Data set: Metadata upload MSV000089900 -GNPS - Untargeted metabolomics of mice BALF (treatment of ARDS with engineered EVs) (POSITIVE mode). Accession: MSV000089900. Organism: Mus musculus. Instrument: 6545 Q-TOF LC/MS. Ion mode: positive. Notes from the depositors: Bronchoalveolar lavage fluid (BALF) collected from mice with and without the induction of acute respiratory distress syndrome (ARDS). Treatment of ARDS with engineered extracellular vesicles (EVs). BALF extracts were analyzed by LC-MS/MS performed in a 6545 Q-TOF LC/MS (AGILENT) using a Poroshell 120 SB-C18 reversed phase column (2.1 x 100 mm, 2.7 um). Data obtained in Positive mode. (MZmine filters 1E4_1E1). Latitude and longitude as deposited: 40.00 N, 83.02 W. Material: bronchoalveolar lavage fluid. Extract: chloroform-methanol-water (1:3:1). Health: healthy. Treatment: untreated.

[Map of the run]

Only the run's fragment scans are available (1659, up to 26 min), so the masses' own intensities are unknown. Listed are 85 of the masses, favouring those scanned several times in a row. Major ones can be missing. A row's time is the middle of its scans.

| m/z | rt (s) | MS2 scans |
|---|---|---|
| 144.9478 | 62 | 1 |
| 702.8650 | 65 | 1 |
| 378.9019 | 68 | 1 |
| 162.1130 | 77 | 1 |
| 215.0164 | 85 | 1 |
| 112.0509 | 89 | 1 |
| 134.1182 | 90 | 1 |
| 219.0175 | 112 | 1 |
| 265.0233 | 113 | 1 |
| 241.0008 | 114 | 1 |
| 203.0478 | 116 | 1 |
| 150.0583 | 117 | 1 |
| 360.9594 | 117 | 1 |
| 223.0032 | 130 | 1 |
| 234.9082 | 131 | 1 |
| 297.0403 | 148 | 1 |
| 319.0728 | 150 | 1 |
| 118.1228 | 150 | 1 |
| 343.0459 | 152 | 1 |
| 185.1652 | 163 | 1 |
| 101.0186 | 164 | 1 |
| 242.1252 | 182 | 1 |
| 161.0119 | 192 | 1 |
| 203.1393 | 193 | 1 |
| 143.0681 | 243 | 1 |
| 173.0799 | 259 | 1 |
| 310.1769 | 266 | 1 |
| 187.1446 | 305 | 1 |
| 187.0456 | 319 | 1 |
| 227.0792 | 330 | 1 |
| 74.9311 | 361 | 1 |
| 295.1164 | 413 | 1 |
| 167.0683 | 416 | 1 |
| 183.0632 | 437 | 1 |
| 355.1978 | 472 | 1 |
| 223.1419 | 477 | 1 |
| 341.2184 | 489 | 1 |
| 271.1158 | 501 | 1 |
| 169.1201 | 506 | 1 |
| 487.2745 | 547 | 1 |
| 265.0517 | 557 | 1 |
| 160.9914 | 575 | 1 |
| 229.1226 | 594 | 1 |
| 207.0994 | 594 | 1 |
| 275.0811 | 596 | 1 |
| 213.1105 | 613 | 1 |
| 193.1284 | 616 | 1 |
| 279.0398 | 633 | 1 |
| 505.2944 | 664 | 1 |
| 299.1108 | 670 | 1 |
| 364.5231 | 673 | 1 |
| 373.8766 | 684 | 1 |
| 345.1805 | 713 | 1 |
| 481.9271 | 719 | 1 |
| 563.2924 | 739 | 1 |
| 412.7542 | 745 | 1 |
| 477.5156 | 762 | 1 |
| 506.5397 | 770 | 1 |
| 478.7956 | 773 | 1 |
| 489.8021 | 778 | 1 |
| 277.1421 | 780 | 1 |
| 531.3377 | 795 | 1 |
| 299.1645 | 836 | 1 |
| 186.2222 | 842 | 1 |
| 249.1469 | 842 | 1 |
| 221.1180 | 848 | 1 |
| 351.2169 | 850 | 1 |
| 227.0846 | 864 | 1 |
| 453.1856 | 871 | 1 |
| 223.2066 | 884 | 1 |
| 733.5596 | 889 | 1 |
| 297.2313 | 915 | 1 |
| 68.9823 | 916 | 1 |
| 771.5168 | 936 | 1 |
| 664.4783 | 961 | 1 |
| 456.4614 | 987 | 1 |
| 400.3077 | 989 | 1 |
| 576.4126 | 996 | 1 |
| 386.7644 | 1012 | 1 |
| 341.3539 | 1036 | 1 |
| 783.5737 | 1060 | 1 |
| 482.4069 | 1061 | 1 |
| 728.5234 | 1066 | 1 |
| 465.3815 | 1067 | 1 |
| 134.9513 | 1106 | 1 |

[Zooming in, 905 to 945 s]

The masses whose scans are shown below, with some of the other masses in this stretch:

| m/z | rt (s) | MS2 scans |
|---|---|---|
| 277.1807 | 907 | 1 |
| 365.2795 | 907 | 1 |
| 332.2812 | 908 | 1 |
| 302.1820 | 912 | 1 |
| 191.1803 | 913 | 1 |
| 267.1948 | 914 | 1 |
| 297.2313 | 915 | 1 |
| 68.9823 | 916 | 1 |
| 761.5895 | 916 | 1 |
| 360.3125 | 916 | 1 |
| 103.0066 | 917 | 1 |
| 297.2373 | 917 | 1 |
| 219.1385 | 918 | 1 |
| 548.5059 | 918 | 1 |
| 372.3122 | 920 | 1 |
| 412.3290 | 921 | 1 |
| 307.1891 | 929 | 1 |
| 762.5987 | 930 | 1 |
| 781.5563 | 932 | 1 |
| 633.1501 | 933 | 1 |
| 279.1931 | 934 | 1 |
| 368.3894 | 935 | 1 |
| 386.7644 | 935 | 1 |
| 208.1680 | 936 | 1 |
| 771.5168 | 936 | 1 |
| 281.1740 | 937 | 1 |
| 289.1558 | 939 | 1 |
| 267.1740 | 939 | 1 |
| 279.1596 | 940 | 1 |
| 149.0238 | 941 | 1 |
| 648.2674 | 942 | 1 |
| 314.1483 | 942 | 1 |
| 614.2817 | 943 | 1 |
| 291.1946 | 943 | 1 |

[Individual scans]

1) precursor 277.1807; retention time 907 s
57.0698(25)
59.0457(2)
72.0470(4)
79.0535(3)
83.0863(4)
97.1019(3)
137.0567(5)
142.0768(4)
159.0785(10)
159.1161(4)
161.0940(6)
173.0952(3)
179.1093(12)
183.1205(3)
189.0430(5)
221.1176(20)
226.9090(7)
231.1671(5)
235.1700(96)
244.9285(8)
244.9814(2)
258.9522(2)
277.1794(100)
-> Likely formula C17H24O3 ([M+H]+, ion C17H25O3+). Estimated probability 0.82.
Annotated peaks:
57.0698: C4H9+
159.1161: C12H15+ (C5H10O3 lost)
221.1176: C13H17O3+ (C4H8 lost)
235.1700: C15H23O2+ (C2H2O lost)
277.1794: C17H25O3+ precursor
Possible structures for C17H24O3 [M+H]+ (probability):
0.06 (2,6-ditert-butyl-4-formylphenyl) acetate, CC(=O)Oc1c(C(C)(C)C)cc(C=O)cc1C(C)(C)C
0.04 (2,4-ditert-butyl-6-formylphenyl) acetate, CC(=O)Oc1c(C=O)cc(C(C)(C)C)cc1C(C)(C)C
0.04 (3,6-ditert-butyl-2-formylphenyl) acetate, CC(=O)Oc1c(C(C)(C)C)ccc(C(C)(C)C)c1C=O
0.86 other

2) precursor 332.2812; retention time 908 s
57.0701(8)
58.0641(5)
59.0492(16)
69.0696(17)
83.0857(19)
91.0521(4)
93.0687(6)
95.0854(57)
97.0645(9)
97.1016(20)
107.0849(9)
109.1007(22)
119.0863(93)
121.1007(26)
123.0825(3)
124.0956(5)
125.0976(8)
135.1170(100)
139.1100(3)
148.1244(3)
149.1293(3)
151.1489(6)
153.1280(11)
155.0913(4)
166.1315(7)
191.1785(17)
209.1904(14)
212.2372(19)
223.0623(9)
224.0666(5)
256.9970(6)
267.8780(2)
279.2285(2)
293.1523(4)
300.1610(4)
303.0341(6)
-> Likely formula C18H34O4 ([M+NH4]+, ion C18H38NO4+). Estimated probability 0.85.
Annotated peaks:
57.0701: C4H9+
59.0492: C3H7O+
69.0696: C5H9+
83.0857: C6H11+
93.0687: C7H9+
95.0854: C7H11+
97.0645: C6H9O+
97.1016: C7H13+
107.0849: C8H11+
109.1007: C8H13+
119.0863: C9H11+
121.1007: C9H13+
135.1170: C10H15+
151.1489: C11H19+
153.1280: C10H17O+
212.2372: C14H30N+ (C4H8O4 lost)
Possible structures for C18H34O4 [M+NH4]+ (probability):
0.28 CC(C)CC(C)(C#CC(C)(CC(C)C)OCCO)OCCO
0.72 other

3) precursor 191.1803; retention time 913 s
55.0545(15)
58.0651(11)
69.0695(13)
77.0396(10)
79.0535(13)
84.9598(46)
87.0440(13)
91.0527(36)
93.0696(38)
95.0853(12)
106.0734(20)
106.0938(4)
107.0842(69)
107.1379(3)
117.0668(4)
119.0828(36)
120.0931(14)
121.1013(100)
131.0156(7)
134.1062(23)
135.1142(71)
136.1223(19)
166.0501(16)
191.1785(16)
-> Ion formula C14H23+; adduct and structure open.

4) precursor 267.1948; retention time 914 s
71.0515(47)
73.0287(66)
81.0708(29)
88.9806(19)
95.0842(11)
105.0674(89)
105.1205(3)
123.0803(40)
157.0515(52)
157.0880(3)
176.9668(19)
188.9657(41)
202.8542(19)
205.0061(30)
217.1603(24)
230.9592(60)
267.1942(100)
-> Ion formula probably C16H27O3+. This spectrum alone may not be enough to confirm it. Some main peaks are unassigned, so the spectrum may be mixed.

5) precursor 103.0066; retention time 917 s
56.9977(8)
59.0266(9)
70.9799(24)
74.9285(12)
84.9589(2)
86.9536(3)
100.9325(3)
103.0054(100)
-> Likely inorganic or metal-containing ion. This scan alone may not settle the call. Estimated probability 0.77.

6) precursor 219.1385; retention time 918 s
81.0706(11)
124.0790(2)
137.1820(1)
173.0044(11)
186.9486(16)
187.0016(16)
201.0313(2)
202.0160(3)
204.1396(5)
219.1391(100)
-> Ion formula probably C14H19O2+. This scan alone may not settle the call.

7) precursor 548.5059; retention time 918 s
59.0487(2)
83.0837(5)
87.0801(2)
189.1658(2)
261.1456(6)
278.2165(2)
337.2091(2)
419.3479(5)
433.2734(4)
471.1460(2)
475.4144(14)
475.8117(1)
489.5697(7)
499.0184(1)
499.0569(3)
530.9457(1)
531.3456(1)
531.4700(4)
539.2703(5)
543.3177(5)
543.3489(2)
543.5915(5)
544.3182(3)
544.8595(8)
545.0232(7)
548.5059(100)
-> Ion formula C35H66NO3+; adduct and structure open. This scan alone may not settle the call.

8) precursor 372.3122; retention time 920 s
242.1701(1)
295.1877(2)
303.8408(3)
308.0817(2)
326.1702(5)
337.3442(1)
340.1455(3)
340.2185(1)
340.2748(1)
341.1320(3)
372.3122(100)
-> Ion formula probably C21H42NO4+. This scan alone may not settle the call.

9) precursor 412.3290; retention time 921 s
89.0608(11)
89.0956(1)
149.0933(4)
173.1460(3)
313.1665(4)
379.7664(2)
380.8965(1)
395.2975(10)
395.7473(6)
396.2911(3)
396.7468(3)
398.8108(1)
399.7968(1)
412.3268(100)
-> Unknown.

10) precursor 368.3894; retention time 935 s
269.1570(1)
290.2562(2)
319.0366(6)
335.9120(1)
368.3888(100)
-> Ion formula probably C24H50NO+.

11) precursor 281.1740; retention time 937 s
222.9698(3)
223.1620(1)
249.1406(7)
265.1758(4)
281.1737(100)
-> Ion formula probably C16H25O4+. This scan alone may not settle the call.

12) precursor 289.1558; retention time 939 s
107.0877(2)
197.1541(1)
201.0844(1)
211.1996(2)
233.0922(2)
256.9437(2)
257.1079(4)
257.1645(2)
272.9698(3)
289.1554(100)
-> Ion formula C12H27NaO4P+; adduct and structure open. This ion alone may not settle the call.

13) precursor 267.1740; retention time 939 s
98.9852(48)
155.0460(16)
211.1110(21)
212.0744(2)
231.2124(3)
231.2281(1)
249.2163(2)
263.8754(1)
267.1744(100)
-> Mass differences fit C4H8 to 211.1110. Tentative formulas, best first: C12H28O4P+ 0.12.

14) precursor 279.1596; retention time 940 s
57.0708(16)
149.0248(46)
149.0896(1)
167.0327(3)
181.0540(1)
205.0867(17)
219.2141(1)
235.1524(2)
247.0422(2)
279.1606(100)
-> Ion formula C16H23O4+; adduct and structure open. This scan alone may not settle the call.

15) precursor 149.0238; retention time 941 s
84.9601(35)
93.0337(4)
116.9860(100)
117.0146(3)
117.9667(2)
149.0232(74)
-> Ion formula probably C8H5O3+. Some main peaks are unassigned, so the spectrum may be mixed.

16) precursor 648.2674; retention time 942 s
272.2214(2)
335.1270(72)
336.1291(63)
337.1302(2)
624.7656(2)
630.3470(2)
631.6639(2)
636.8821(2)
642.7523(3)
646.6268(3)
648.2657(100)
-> Tentative formulas, best first: C32H42NO13+ 0.17.

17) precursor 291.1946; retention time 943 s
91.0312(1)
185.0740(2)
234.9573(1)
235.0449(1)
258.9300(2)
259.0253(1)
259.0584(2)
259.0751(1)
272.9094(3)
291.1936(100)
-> Ion formula probably C18H27O3+. This scan alone may not settle the call.

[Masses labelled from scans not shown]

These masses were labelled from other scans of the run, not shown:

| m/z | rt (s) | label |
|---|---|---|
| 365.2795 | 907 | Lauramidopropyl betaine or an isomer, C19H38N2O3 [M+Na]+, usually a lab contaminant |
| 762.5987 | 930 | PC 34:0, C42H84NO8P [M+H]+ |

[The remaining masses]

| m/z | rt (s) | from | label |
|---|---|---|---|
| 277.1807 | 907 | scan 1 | probably C17H24O3 [M+H]+ |
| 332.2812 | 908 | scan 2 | probably C18H34O4 [M+NH4]+ |
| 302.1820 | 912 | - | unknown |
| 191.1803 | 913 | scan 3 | probably C14H23+ |
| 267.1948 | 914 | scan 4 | tentatively C16H27O3+ (the spectrum may be mixed) |
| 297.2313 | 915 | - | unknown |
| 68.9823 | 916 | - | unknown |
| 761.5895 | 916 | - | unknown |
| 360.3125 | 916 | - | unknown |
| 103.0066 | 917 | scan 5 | probably an inorganic or metal-containing ion |
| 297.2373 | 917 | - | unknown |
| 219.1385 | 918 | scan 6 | tentatively C14H19O2+ |
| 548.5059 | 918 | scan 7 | probably C35H66NO3+ |
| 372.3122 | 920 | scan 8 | tentatively C21H42NO4+ |
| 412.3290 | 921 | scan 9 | unknown |
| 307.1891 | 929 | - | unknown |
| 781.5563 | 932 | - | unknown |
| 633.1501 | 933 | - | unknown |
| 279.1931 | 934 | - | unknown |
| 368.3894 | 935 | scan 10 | tentatively C24H50NO+ |
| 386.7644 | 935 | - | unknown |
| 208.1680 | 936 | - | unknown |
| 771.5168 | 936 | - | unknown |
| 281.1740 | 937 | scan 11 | tentatively C16H25O4+ |
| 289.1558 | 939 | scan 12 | probably C12H27NaO4P+ |
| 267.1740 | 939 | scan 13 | unknown |
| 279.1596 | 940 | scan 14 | probably C16H23O4+ |
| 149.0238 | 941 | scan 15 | tentatively C8H5O3+ (the spectrum may be mixed) |
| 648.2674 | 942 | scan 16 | unknown |
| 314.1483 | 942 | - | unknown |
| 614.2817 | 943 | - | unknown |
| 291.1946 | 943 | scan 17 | tentatively C18H27O3+ |